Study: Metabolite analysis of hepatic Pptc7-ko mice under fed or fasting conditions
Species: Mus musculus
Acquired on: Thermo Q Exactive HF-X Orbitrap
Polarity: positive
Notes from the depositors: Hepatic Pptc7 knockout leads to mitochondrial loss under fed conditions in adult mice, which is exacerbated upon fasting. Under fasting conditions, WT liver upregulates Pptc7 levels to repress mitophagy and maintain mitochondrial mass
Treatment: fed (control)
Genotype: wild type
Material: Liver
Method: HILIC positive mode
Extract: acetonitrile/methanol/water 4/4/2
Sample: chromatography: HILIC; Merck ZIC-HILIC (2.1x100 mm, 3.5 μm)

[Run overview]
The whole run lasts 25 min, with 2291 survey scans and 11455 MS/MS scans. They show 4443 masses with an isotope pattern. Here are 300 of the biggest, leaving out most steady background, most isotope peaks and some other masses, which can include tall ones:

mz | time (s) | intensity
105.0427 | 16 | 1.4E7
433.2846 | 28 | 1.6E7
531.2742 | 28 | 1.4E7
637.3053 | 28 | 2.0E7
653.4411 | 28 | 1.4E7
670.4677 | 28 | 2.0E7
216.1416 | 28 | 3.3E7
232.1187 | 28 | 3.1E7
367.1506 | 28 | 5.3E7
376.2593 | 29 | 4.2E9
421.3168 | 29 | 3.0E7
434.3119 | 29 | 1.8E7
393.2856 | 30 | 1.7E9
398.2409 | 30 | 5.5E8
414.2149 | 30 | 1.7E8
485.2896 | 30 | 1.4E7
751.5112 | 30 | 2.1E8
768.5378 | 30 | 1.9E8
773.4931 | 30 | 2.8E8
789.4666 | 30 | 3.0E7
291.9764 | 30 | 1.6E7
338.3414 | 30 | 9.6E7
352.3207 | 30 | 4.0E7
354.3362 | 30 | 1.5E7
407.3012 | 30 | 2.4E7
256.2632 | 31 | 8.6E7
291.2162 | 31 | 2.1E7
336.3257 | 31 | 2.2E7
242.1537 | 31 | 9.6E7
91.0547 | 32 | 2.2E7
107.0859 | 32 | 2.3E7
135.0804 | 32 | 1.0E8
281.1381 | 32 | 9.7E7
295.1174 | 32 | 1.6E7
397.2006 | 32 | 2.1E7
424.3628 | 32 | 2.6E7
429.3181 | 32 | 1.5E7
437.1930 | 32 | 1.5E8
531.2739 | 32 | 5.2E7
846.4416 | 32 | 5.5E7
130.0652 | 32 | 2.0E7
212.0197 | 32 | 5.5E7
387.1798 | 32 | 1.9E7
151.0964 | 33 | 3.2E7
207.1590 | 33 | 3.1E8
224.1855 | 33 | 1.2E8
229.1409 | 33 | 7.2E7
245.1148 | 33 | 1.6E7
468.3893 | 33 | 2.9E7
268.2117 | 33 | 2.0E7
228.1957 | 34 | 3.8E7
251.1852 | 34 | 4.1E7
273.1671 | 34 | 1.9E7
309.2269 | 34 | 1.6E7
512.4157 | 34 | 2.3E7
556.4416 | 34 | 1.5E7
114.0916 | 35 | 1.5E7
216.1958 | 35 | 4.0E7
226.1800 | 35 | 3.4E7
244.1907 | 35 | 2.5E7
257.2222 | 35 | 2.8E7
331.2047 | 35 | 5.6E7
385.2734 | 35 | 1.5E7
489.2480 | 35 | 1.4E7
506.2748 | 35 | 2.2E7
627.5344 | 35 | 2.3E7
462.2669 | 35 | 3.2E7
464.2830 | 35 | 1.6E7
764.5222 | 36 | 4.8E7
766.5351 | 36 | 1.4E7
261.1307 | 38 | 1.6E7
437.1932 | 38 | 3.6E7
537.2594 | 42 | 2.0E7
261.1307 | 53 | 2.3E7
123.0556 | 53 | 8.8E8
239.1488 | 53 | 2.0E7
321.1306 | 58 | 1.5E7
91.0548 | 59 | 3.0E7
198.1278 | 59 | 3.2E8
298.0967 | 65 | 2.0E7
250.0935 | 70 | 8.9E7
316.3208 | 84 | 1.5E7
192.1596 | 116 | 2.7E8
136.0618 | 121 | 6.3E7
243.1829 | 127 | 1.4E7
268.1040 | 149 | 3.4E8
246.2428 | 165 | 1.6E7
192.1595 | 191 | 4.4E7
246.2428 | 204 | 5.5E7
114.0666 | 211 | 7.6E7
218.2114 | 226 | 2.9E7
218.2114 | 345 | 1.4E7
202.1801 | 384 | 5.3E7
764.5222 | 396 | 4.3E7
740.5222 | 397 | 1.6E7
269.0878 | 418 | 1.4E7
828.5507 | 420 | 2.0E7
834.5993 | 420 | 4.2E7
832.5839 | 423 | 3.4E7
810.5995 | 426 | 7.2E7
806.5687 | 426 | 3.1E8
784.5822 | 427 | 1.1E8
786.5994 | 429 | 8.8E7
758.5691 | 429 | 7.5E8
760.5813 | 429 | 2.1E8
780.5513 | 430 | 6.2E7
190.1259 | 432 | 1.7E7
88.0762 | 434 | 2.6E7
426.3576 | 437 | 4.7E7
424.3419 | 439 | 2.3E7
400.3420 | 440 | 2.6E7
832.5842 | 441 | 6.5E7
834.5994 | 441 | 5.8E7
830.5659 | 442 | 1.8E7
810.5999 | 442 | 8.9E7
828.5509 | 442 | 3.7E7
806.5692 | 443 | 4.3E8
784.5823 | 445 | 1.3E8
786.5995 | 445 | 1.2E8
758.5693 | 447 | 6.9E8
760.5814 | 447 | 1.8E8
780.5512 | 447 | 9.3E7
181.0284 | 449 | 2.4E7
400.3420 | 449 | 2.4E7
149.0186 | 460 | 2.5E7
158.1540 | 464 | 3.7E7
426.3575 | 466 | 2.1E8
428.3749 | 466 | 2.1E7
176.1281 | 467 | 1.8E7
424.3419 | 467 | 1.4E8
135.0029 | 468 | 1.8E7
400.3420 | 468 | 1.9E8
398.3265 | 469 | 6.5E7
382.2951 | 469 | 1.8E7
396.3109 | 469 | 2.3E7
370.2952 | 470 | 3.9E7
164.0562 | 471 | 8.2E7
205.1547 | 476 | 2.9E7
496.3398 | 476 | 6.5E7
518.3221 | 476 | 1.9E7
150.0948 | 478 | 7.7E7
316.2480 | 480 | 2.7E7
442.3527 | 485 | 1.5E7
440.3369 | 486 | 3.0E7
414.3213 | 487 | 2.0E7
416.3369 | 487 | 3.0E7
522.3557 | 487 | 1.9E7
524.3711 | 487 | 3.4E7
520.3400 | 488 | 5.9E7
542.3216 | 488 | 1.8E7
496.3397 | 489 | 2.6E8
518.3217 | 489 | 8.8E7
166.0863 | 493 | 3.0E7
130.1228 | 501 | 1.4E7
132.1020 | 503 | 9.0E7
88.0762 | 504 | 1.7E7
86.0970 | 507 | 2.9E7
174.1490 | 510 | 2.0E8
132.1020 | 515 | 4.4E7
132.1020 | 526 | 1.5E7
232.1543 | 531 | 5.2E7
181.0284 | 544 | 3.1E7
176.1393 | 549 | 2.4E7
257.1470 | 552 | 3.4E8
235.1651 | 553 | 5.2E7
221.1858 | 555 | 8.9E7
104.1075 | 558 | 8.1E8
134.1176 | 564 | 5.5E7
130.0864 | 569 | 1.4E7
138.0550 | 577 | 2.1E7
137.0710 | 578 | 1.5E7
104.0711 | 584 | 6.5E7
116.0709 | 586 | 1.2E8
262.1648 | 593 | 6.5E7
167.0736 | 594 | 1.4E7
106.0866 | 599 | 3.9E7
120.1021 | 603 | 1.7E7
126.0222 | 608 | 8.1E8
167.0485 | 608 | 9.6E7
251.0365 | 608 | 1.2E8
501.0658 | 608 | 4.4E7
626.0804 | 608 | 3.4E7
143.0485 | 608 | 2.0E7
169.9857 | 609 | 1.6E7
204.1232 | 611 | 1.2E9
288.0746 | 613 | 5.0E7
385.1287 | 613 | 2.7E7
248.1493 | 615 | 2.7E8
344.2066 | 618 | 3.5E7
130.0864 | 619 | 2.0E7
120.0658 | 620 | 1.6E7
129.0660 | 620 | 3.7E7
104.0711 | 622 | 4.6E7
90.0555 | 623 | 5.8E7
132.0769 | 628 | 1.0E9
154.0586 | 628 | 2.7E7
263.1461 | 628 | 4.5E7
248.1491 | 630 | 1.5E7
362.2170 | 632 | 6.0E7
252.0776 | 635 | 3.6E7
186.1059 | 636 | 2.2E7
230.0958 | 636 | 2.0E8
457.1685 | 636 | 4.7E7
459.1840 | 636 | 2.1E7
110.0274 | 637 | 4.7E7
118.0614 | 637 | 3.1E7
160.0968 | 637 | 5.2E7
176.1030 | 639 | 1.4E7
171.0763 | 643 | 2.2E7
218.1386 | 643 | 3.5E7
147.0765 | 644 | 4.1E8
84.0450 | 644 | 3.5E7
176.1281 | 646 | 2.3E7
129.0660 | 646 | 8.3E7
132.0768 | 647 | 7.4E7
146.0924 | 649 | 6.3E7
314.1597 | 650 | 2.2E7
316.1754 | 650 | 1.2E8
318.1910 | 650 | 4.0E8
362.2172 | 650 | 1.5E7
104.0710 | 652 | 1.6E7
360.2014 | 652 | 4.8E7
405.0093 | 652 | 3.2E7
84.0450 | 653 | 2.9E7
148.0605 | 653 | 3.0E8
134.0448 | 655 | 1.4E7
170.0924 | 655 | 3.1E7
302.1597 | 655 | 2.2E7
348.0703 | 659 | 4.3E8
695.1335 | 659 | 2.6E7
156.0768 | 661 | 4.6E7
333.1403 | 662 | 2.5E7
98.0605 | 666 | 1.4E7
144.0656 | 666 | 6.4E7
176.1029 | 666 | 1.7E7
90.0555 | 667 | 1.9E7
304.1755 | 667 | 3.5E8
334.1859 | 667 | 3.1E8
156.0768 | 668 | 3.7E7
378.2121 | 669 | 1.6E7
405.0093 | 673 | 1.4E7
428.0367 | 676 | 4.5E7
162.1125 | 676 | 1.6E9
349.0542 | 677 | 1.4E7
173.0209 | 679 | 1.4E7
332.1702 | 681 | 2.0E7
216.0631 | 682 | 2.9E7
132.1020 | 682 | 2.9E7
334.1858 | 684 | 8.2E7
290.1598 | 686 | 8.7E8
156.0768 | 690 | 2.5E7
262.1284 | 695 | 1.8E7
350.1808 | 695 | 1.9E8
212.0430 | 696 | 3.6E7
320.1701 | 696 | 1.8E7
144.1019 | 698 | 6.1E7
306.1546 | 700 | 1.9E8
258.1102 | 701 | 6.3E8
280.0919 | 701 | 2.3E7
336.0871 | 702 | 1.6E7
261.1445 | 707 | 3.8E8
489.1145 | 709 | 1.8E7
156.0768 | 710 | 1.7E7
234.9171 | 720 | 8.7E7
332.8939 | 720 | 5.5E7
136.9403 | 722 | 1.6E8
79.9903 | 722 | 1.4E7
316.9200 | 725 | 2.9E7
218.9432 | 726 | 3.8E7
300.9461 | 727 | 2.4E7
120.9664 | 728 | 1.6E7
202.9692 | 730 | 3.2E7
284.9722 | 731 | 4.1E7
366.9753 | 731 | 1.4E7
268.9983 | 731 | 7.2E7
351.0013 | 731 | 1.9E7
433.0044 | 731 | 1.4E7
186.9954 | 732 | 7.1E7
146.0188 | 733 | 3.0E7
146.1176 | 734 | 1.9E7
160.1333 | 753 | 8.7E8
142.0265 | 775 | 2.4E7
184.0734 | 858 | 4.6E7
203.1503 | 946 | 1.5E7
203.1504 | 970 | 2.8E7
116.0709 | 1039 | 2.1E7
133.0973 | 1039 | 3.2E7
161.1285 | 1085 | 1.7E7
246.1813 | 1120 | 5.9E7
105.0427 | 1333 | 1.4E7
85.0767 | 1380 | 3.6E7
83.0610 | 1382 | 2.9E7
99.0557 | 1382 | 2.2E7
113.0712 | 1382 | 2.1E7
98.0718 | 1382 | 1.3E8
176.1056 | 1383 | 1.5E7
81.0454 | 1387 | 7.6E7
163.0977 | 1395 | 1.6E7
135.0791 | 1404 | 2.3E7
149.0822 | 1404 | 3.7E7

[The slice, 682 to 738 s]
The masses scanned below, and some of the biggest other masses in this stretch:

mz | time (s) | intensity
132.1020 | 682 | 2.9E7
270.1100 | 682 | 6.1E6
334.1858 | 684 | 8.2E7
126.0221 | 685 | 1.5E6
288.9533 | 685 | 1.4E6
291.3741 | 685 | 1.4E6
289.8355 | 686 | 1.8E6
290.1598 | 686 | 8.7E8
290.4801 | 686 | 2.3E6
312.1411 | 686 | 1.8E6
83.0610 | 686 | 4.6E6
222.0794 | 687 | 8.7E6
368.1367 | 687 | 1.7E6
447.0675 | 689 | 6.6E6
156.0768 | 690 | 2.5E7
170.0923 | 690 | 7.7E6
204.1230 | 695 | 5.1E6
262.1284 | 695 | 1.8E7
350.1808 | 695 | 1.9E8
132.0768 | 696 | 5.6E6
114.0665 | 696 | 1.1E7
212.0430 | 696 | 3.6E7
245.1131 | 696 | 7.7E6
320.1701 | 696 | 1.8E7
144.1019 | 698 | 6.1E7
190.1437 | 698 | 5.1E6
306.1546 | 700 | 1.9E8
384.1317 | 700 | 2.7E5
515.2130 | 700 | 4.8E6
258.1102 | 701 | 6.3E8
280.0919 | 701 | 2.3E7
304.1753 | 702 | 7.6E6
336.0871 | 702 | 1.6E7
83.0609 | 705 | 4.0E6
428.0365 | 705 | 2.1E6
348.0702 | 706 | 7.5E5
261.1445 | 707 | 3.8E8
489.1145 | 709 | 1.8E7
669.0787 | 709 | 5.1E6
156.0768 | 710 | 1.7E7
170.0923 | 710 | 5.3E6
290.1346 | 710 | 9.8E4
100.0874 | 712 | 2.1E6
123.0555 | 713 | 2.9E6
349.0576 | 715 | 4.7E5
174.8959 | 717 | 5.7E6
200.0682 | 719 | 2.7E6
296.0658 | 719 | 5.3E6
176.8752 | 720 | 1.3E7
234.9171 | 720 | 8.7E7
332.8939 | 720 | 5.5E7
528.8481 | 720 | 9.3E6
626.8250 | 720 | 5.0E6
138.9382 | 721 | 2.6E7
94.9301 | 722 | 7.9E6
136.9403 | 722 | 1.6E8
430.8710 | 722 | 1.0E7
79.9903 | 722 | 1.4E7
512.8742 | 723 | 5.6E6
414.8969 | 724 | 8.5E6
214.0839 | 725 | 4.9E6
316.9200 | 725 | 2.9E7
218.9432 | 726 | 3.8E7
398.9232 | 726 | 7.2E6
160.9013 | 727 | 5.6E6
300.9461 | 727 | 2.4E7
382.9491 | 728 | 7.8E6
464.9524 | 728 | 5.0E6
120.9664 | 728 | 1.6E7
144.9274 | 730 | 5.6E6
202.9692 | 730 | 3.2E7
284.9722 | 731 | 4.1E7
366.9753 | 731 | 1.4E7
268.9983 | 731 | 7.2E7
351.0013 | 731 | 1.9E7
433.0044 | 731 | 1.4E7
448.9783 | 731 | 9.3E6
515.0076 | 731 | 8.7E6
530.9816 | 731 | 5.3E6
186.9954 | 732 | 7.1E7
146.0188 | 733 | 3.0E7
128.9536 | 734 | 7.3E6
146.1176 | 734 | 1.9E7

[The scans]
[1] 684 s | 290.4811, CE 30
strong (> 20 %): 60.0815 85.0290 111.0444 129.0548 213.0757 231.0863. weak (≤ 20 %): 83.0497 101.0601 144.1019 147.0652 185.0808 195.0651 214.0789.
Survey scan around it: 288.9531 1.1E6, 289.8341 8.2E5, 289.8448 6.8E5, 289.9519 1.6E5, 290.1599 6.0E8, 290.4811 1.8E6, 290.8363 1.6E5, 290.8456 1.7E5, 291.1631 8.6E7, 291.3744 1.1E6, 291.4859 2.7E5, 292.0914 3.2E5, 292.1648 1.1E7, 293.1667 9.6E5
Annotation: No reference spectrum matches. No confident formula. Fragments with one fitting formula: 85.0290 C4H5O2+. Often a marker: 85.0290 (the acylcarnitine marker); isomers are possible. The spectrum may be mixed.

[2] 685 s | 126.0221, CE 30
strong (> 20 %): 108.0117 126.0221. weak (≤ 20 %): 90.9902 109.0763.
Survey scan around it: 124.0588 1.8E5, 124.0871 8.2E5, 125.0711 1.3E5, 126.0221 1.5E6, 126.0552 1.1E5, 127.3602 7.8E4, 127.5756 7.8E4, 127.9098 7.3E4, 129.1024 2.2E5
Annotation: Likely formula C2H7NO3S ([M+H]+, ion C2H8NO3S+). (p = 0.73).
Peak assignments:
- 108.0117 C2H6NO2S+
- 126.0221 C2H8NO3S+ precursor
Chance of each structure for C2H7NO3S [M+H]+:
- Taurine, NCCS(=O)(=O)O: 44%
- other: 56%

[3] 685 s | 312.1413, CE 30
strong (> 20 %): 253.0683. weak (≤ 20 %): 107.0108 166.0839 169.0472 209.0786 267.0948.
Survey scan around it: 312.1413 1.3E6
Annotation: Probably CAR 6:1;O2, C13H23NO6, as [M+Na]+. Another ion of the same compound would help confirm this. (p = 0.74).
Peak assignments:
- 107.0108 C4H4NaO2+
- 166.0839 C7H13NNaO2+
- 169.0472 C6H10NaO4+
- 253.0683 C10H14NaO6+

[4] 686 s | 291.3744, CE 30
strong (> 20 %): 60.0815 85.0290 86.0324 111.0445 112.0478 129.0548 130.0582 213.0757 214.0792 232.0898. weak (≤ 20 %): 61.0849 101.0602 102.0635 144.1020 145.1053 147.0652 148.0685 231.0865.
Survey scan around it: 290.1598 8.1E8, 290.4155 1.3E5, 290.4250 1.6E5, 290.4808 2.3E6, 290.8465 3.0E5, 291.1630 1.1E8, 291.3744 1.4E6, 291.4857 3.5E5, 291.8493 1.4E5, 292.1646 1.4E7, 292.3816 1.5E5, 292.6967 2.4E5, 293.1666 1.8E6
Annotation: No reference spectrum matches. No confident formula. Fragments with one fitting formula: 85.0290 C4H5O2+. Often a marker: 85.0290 (the acylcarnitine marker); isomers are possible. The spectrum may be mixed.

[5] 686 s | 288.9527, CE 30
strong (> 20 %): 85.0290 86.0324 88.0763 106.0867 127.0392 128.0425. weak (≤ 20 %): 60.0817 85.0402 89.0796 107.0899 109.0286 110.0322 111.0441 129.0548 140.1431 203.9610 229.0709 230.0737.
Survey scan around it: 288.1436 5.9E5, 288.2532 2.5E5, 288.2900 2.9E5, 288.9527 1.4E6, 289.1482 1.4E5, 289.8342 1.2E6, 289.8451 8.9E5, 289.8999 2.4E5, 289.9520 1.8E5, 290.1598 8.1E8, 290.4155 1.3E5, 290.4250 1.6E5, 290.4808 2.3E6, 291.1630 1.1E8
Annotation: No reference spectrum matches. No confident formula. Fragments with one fitting formula: 88.0763 C4H10NO+, 85.0402 C3H5N2O+, 85.0290 C4H5O2+. Often a marker: 85.0290 (the acylcarnitine marker); isomers are possible.

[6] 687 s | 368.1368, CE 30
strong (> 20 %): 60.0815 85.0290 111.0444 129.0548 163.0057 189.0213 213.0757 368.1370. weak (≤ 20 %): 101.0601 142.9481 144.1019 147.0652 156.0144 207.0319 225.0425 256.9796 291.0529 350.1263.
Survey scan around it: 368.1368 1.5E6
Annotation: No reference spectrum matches. Ranked ion formulas (unconfirmed): C17H23ClN3O4+, score 0.24; C16H23N3O5P+, score 0.19. Losses from the precursor: H2O to 350.1263. Fragments with one fitting formula: 147.0652 C6H11O4+, 144.1019 C7H14NO2+, 129.0548 C6H9O3+, 111.0444 C6H7O2+, 101.0601 C5H9O2+, 85.0290 C4H5O2+. Often a marker: 85.0290 (the acylcarnitine marker); isomers are possible.

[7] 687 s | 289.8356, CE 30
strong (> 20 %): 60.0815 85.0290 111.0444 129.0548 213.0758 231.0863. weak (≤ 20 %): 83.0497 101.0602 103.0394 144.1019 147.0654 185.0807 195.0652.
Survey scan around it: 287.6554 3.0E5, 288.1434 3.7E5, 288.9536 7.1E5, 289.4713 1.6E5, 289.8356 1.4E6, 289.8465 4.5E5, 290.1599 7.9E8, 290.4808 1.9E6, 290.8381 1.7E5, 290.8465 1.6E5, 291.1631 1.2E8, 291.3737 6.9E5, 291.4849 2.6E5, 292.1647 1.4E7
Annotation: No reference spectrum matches. No confident formula. Fragments with one fitting formula: 85.0290 C4H5O2+. Often a marker: 85.0290 (the acylcarnitine marker); isomers are possible. The spectrum may be mixed.

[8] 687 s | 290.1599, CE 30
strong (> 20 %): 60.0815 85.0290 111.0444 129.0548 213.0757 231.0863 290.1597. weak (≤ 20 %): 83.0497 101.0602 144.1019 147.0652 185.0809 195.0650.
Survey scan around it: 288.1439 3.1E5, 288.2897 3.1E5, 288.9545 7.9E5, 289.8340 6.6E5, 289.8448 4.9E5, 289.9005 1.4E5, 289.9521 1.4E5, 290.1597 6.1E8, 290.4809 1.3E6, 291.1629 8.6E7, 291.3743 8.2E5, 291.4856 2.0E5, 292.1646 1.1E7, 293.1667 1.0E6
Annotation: Comes out with scan 3, and together they fit one molecule, C13H23NO6, as [M+Na]+ there and [M+H]+ here. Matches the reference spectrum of CAR 6:1;O2: C13H23NO6, ion [M+H]+.
Peak assignments:
- 60.0815 C3H10N+
- 85.0290 C4H5O2+
- 111.0444 C6H7O2+
- 129.0548 C6H9O3+
- 144.1019 C7H14NO2+
- 213.0757 C10H13O5+
- 231.0863 C10H15O6+
- 290.1597 C13H24NO6+ precursor

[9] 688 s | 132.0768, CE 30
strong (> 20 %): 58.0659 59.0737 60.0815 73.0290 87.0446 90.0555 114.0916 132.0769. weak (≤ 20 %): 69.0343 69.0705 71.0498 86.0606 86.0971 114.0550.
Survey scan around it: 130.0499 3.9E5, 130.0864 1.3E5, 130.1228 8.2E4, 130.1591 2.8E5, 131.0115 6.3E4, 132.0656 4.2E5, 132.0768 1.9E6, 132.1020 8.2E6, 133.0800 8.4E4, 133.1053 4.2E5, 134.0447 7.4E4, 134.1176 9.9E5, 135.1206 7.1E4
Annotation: Likely formula C4H9N3O2 ([M+H]+, ion C4H10N3O2+). (p = 0.76) The spectrum may be mixed.
Peak assignments:
- 58.0659 C3H8N+
- 60.0815 C3H10N+
- 73.0290 C3H5O2+
- 90.0555 C3H8NO2+
- 132.0769 C4H10N3O2+ precursor
Chance of each structure for C4H9N3O2 [M+H]+:
- Creatine, CN(CC(=O)O)C(=N)N: 22%
- 2-carbamimidamidopropanoic acid, CC(NC(=N)N)C(=O)O: 4%
- other: 74%

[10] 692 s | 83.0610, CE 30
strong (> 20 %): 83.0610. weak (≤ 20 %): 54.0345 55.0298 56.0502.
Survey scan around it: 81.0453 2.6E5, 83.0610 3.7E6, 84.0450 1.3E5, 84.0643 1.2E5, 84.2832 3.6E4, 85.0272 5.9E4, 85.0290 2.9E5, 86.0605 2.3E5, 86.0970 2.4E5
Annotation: Tentative composition C4H7N2+. (p = 0.83). Class: Azoles.
Peak assignments:
- 54.0345 C3H4N+
- 55.0298 C2H3N2+
- 56.0502 C3H6N+
- 83.0610 C4H7N2+ precursor
Chance of each structure for C4H6N2 [M+H]+:
- Fomepizole, Cc1cn[nH]c1: 32%
- 4-methylimidazole, Cc1cnc[nH]1: 12%
- 1-Methylimidazole, Cn1ccnc1: 4%
- 2-Methylimidazole, Cc1ncc[nH]1: 4%
- other: 48%

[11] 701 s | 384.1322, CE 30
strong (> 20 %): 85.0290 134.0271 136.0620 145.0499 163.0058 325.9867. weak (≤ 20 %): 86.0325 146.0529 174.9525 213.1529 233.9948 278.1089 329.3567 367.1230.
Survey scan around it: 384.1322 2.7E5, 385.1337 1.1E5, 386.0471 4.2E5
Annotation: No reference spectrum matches. No confident formula. Fragments with one fitting formula: 145.0499 C6H9O4+, 136.0620 C5H6N5+, 85.0290 C4H5O2+. Often a marker: 136.0620 (protonated adenine); isomers are possible.

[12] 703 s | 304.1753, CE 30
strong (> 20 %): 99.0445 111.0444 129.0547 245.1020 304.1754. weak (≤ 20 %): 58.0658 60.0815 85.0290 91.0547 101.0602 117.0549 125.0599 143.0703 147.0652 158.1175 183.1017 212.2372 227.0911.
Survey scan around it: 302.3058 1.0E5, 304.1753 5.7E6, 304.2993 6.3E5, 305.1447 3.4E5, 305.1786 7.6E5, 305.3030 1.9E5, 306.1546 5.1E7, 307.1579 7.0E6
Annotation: A weak lead: CAR 7:1;O2, C14H26NO6, [M]+. (p = 0.54).
Peak assignments:
- 60.0815 C3H10N+
- 85.0290 C4H5O2+
- 91.0547 C7H7+
- 99.0445 C5H7O2+
- 101.0602 C5H9O2+
- 111.0444 C6H7O2+
- 117.0549 C5H9O3+
- 125.0599 C7H9O2+
- 129.0547 C6H9O3+
- 143.0703 C7H11O3+
- 147.0652 C6H11O4+
- 158.1175 C8H16NO2+
- 227.0911 C11H15O5+
- 245.1020 C11H17O6+
- 304.1754 C14H26NO6+ precursor

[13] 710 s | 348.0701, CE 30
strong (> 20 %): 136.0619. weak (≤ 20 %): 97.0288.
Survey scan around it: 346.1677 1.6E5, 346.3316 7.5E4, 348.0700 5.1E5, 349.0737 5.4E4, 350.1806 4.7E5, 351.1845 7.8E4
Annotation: Likely adenosine 5'-monophosphate, Nc1ncnc2c1ncn2C1OC(COP(=O)(O)O)C(O)C1O or a close isomer (C10H14N5O7P, [M+H]+). (p = 0.73).
Peak assignments:
- 97.0288 C5H5O2+
- 136.0619 C5H6N5+
Chance of each structure for C10H14N5O7P [M+H]+:
- adenosine 5'-monophosphate, Nc1ncnc2c1ncn2C1OC(COP(=O)(O)O)C(O)C1O: 44%
- 2'-Adenylic acid, Nc1ncnc2c1ncn2C1OC(CO)C(O)C1OP(=O)(O)O: 6%
- 3'-AMP, Nc1ncnc2c1ncn2C1OC(CO)C(OP(=O)(O)O)C1O: 5%
- Alpha-adenosine monophosphate, Nc1ncnc2ncn(C3OC(COP(=O)(O)O)C(O)C3O)c12: 3%
- other: 42%

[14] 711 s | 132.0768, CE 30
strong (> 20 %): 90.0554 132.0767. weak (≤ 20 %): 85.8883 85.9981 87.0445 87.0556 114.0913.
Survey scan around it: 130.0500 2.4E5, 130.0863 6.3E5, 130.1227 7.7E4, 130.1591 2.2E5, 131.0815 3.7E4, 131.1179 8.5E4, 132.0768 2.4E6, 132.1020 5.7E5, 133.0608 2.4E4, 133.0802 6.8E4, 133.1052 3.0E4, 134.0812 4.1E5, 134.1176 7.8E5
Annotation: [M+H]+ of C4H9N3O2; a weak lead is Creatine, CN(CC(=O)O)C(=N)N or something close to it. (p = 0.52).
Peak assignments:
- 87.0556 C3H7N2O+
- 90.0554 C3H8NO2+
- 132.0767 C4H10N3O2+ precursor
Chance of each structure for C4H9N3O2 [M+H]+:
- Creatine, CN(CC(=O)O)C(=N)N: 41%
- other: 59%

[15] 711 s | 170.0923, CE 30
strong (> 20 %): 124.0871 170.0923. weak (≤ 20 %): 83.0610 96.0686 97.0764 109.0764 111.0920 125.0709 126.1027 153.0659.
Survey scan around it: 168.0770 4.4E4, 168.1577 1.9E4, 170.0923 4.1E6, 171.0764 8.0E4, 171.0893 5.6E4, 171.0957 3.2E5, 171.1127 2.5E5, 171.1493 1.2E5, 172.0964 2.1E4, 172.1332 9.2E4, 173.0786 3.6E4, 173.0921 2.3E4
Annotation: [M+H]+ of C7H11N3O2; best candidate, uncertain: 1-Methyl-L-histidine, Cn1cnc(CC(N)C(=O)O)c1. (p = 0.60). Class: Carboxylic acids and derivatives.
Peak assignments:
- 109.0764 C6H9N2+
- 124.0871 C6H10N3+
- 170.0923 C7H12N3O2+ precursor
Chance of each structure for C7H11N3O2 [M+H]+:
- 1-Methyl-L-histidine, Cn1cnc(CC(N)C(=O)O)c1: 60%
- 3-methylhistidine, Cn1cncc1CC(N)C(=O)O: 4%
- other: 36%

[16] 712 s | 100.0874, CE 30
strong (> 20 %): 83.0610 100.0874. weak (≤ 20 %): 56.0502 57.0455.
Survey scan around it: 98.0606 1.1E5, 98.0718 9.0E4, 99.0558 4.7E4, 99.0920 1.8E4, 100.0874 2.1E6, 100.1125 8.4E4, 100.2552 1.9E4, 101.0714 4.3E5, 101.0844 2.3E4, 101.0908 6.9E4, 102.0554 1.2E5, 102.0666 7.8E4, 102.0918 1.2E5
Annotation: Likely formula C4H9N3 ([M+H]+, ion C4H10N3+). (p = 0.80).
Peak assignments:
- 56.0502 C3H6N+
- 57.0455 C2H5N2+
- 83.0610 C4H7N2+
- 100.0874 C4H10N3+ precursor

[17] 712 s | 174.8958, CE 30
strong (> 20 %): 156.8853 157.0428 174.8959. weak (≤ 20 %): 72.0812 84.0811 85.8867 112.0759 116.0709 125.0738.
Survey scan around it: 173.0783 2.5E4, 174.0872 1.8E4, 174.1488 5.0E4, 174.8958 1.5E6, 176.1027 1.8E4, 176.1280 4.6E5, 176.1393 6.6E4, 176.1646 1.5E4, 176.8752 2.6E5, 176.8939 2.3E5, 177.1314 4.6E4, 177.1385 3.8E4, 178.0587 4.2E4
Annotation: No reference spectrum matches. No confident formula. Losses from the precursor: H2O to 156.8853.

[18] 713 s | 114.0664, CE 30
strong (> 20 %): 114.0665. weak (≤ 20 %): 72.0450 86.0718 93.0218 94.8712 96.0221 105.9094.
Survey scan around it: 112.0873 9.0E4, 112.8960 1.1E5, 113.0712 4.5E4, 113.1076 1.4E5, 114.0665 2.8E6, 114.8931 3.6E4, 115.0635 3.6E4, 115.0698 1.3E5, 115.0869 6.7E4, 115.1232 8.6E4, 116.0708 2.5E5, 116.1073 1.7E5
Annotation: [M+H]+ of C4H7N3O; best candidate, uncertain: Creatinine, CN1CC(=O)NC1=N. This scan alone may not settle the call. (p = 0.64).
Peak assignments:
- 72.0450 C3H6NO+
- 86.0718 C3H8N3+
- 114.0665 C4H8N3O+ precursor
Chance of each structure for C4H7N3O [M+H]+:
- Creatinine, CN1CC(=O)NC1=N: 64%
- other: 36%

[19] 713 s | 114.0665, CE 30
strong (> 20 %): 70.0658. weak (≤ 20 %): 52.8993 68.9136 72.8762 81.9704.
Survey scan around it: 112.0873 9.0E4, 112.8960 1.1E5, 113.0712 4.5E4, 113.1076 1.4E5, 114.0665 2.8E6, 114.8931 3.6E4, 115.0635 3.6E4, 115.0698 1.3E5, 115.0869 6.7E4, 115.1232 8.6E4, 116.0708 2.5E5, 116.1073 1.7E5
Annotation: Tentative composition C4H8N3O+.

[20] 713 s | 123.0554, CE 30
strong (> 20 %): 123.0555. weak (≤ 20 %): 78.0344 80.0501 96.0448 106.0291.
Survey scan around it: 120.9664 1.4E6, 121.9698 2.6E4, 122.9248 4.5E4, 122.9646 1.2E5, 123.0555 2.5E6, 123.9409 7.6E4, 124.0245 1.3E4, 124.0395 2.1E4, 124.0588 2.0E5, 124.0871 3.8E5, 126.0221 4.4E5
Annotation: [M+H]+ of C6H6N2O; best candidate, uncertain: Nicotinamide, NC(=O)c1cccnc1. (p = 0.65). Class: Pyridines and derivatives.
Peak assignments:
- 78.0344 C5H4N+
- 80.0501 C5H6N+
- 96.0448 C5H6NO+
- 106.0291 C6H4NO+
- 123.0555 C6H7N2O+ precursor
Chance of each structure for C6H6N2O [M+H]+:
- Nicotinamide, NC(=O)c1cccnc1: 65%
- other: 35%

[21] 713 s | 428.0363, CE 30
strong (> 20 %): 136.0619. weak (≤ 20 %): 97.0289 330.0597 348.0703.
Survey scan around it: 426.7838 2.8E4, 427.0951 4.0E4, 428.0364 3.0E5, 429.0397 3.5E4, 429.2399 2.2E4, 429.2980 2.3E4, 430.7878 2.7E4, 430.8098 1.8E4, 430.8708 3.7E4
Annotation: [M+H]+ of C10H15N5O10P2; best candidate, uncertain: Adenosine 5'-diphosphate, Nc1ncnc2c1ncn2C1OC(COP(=O)(O)OP(=O)(O)O)C(O)C1O. (p = 0.69). Class: Purine nucleotides.
Peak assignments:
- 136.0619 C5H6N5+
- 348.0703 C10H15N5O7P+
Chance of each structure for C10H15N5O10P2 [M+H]+:
- Adenosine 5'-diphosphate, Nc1ncnc2c1ncn2C1OC(COP(=O)(O)OP(=O)(O)O)C(O)C1O: 69%
- Adenosine 3',5'-diphosphate, Nc1ncnc2c1ncn2C1OC(COP(=O)(O)O)C(OP(=O)(O)O)C1O: 5%
- other: 26%

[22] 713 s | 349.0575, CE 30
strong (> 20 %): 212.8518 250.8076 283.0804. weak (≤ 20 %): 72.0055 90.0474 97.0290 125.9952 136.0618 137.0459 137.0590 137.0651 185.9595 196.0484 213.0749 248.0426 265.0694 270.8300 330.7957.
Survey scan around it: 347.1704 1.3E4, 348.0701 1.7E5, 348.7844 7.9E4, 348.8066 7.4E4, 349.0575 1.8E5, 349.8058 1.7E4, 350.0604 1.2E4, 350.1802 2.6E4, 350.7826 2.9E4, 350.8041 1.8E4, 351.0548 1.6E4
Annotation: Tentative composition C9H18KN4O6S+. Another ion of the same compound would help confirm this. Much of the strong signal is not assigned to this ion.

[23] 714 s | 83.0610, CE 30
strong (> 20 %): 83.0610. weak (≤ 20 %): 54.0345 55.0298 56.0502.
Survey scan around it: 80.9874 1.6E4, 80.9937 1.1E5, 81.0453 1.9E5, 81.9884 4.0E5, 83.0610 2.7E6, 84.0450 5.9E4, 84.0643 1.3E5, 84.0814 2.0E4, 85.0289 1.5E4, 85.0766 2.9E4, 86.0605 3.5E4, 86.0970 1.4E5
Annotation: Tentative composition C4H7N2+. (p = 0.83).
Peak assignments:
- 54.0345 C3H4N+
- 55.0298 C2H3N2+
- 56.0502 C3H6N+
- 83.0610 C4H7N2+ precursor
Chance of each structure for C4H6N2 [M+H]+:
- Fomepizole, Cc1cn[nH]c1: 32%
- 4-methylimidazole, Cc1cnc[nH]1: 12%
- 1-Methylimidazole, Cn1ccnc1: 4%
- 2-Methylimidazole, Cc1ncc[nH]1: 4%
- other: 48%

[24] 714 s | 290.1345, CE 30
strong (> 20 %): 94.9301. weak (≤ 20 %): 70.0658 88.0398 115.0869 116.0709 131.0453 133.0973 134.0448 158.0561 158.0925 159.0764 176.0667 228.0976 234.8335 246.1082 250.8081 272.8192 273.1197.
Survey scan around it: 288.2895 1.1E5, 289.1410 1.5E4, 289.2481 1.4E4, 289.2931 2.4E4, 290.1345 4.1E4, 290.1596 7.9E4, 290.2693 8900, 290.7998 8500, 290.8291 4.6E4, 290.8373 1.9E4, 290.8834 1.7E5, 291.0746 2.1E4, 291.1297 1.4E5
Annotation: Tentative composition C11H20N3O6+. Much of the strong signal is not assigned to this ion. The spectrum may be mixed.

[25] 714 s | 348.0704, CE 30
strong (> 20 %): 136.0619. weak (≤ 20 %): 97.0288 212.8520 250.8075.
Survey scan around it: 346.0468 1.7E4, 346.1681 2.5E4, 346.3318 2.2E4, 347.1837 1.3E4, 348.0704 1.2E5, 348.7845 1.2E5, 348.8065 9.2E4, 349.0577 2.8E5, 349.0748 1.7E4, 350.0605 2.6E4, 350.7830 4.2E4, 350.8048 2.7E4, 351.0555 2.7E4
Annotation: [M+H]+ of C10H14N5O7P, probably adenosine 5'-monophosphate, Nc1ncnc2c1ncn2C1OC(COP(=O)(O)O)C(O)C1O. (p = 0.82).
Peak assignments:
- 97.0288 C5H5O2+
- 136.0619 C5H6N5+ protonated adenine
Chance of each structure for C10H14N5O7P [M+H]+:
- adenosine 5'-monophosphate, Nc1ncnc2c1ncn2C1OC(COP(=O)(O)O)C(O)C1O: 82%
- other: 18%

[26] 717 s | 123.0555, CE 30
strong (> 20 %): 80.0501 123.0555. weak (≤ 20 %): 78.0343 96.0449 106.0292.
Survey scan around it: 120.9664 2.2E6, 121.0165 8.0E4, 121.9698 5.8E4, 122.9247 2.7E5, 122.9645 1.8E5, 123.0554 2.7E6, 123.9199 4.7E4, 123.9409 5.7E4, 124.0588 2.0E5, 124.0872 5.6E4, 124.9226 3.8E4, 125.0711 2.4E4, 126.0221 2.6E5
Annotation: [M+H]+ of C6H6N2O; best candidate, uncertain: Nicotinamide, NC(=O)c1cccnc1. (p = 0.65).
Peak assignments:
- 78.0343 C5H4N+
- 80.0501 C5H6N+
- 96.0449 C5H6NO+
- 106.0292 C6H4NO+
- 123.0555 C6H7N2O+ precursor
Chance of each structure for C6H6N2O [M+H]+:
- Nicotinamide, NC(=O)c1cccnc1: 65%
- other: 35%

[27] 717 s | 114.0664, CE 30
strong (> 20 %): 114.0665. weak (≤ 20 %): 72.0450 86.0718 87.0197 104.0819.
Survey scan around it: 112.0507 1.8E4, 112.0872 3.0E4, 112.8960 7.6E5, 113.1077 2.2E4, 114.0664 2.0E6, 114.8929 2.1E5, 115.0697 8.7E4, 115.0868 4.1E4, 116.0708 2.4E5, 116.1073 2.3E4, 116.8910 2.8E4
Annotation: Likely Creatinine, CN1CC(=O)NC1=N or a close isomer (C4H7N3O, [M+H]+). (p = 0.71).
Peak assignments:
- 72.0450 C3H6NO+
- 86.0718 C3H8N3+
- 114.0665 C4H8N3O+ precursor
Chance of each structure:
- Creatinine, CN1CC(=O)NC1=N as [M+H]+: 36%
- Creatine, CN(CC(=O)O)C(=N)N as [M+H-H2O]+: 5%
- other: 59%

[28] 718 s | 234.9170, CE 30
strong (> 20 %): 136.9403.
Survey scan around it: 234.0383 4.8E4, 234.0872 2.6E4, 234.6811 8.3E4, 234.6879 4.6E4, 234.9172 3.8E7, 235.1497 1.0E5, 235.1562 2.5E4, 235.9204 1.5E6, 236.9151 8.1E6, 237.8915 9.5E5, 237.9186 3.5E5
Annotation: Reads as salt cluster ion (C2H6O6PK2+). This scan alone may not settle the call. (p = 0.95)

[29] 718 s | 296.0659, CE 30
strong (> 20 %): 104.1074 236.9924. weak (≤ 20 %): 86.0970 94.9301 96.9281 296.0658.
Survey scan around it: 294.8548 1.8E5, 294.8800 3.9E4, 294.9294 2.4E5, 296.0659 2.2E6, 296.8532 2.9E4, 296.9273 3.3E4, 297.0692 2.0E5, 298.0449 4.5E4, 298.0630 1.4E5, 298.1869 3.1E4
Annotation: [M+K]+ of C8H20NO6P, probably Glycero-3-phosphocholine, C[N+](C)(C)CCOP(=O)([O-])OCC(O)CO. (p = 0.87).
Peak assignments:
- 86.0970 C5H12N+
- 104.1074 C5H14NO+ choline
- 236.9924 C5H11KO6P+ from *CCOP(=O)([O-])OCC(O)CO
- 296.0658 C8H20KNO6P+ precursor
Chance of each structure for C8H20NO6P [M+K]+:
- Glycero-3-phosphocholine, C[N+](C)(C)CCOP(=O)([O-])OCC(O)CO: 87%
- other: 13%

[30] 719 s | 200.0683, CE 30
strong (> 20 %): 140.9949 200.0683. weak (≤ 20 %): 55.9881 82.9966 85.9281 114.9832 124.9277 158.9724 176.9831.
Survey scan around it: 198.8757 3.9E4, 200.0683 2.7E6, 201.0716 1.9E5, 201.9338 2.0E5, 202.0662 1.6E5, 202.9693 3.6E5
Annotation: Likely formula C7H15NO3 ([M+K]+, ion C7H15KNO3+). Another ion of the same compound would help confirm this. (p = 0.85).
Peak assignments:
- 140.9949 C4H6KO3+
- 200.0683 C7H15KNO3+ precursor

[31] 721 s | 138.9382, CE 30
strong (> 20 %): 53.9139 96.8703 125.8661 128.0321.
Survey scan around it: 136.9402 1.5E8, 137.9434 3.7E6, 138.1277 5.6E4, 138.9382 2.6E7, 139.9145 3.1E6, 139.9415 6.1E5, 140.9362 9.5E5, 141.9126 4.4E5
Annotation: Reads as inorganic or metal-containing ion. (p = 0.65)

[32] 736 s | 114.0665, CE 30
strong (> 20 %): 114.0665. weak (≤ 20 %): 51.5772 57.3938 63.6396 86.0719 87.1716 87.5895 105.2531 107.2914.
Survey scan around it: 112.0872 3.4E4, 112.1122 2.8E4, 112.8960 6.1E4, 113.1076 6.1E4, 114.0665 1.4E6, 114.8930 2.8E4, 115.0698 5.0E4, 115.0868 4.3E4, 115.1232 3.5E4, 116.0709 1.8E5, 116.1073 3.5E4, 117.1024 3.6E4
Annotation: The ion is C4H8N3O+. This scan alone may not settle the call.

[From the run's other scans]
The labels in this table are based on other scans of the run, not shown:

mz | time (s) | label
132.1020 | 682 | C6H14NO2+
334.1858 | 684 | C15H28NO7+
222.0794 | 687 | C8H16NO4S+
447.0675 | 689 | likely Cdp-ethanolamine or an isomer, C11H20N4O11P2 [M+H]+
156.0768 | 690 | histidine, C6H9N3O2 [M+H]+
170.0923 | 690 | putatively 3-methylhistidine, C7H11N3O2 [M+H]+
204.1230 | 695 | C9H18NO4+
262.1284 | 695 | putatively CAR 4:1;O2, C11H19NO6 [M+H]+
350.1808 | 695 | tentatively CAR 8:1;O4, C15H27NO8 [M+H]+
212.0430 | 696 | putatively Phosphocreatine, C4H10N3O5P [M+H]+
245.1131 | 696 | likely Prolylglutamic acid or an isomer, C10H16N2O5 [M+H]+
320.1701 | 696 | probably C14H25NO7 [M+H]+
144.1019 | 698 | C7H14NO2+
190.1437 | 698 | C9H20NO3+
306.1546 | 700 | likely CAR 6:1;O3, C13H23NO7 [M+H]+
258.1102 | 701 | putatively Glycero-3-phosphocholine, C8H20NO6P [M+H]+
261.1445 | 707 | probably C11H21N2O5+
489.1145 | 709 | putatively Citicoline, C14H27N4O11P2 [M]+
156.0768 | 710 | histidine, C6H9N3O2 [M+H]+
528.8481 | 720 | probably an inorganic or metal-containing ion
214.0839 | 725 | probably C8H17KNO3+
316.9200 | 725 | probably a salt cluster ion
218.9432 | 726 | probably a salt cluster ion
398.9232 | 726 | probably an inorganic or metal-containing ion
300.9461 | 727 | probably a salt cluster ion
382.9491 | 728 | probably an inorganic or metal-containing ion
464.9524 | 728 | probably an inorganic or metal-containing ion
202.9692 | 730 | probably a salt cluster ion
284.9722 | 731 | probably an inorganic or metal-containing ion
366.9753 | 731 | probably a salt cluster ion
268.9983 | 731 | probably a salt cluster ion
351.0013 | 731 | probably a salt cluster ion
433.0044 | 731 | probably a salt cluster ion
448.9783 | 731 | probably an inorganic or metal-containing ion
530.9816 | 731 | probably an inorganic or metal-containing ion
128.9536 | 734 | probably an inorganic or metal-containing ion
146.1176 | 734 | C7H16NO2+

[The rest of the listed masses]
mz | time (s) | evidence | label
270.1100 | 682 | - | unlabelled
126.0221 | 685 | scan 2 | probably C2H7NO3S [M+H]+
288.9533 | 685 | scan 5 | unlabelled
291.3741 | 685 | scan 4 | unlabelled
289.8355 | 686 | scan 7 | unlabelled
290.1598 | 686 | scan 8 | putatively CAR 6:1;O2, C13H23NO6 [M+H]+
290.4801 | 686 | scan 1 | unlabelled
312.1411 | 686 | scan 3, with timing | probably [M+Na]+ of the molecule that gives 290.1598 (putatively CAR 6:1;O2)
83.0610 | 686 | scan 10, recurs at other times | tentatively C4H7N2+ (perhaps background, or a peak's tail)
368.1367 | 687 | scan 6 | unlabelled
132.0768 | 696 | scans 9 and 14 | tentatively Creatine or an isomer, C4H9N3O2 [M+H]+
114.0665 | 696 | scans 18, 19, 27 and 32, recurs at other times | likely Creatinine or an isomer, C4H7N3O [M+H]+ (perhaps background, or a peak's tail)
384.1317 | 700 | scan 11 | unlabelled
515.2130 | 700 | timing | probably [2M+H]+ of the molecule that gives 258.1102 (putatively Glycero-3-phosphocholine)
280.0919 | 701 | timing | probably [M+Na]+ of the molecule that gives 258.1102 (putatively Glycero-3-phosphocholine)
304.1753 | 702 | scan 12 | tentatively CAR 7:1;O2, C14H26NO6 [M]+
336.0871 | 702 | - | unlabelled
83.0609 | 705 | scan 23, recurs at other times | tentatively C4H7N2+ (perhaps background, or a peak's tail)
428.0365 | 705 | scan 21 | tentatively Adenosine 5'-diphosphate, C10H15N5O10P2 [M+H]+
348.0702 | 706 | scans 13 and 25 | likely adenosine 5'-monophosphate or an isomer, C10H14N5O7P [M+H]+
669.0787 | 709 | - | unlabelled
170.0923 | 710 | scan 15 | tentatively 1-Methyl-L-histidine, C7H11N3O2 [M+H]+
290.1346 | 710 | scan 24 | tentatively C11H20N3O6+ (the spectrum may be mixed)
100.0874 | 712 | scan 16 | probably C4H9N3 [M+H]+
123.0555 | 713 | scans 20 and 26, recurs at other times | tentatively Nicotinamide, C6H6N2O [M+H]+ (perhaps background, or a peak's tail)
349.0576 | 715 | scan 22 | tentatively C9H18KN4O6S+ (the spectrum may be mixed)
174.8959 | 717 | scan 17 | unlabelled
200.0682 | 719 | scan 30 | probably C7H15NO3 [M+K]+
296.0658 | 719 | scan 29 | likely Glycero-3-phosphocholine, C8H20NO6P [M+K]+
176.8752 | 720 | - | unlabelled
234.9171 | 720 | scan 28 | probably a salt cluster ion
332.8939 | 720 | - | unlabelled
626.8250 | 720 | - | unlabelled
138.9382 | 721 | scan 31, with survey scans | probably an isotope peak of 136.9403
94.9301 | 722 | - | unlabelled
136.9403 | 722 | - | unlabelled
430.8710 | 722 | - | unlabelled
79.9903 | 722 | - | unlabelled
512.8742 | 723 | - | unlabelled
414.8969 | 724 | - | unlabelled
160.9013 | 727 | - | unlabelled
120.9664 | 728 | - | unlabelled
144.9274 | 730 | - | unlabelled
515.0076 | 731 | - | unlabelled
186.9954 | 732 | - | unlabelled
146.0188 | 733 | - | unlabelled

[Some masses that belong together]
- At 686 s, 2 masses probably come from one molecule, putatively CAR 6:1;O2 (C13H23NO6): 290.1598 [M+H]+ and 312.1411 [M+Na]+.
- At 701 s, 3 masses probably come from one molecule, putatively Glycero-3-phosphocholine (C8H20NO6P): 258.1102 [M+H]+, 280.0919 [M+Na]+ and 515.2130 [2M+H]+.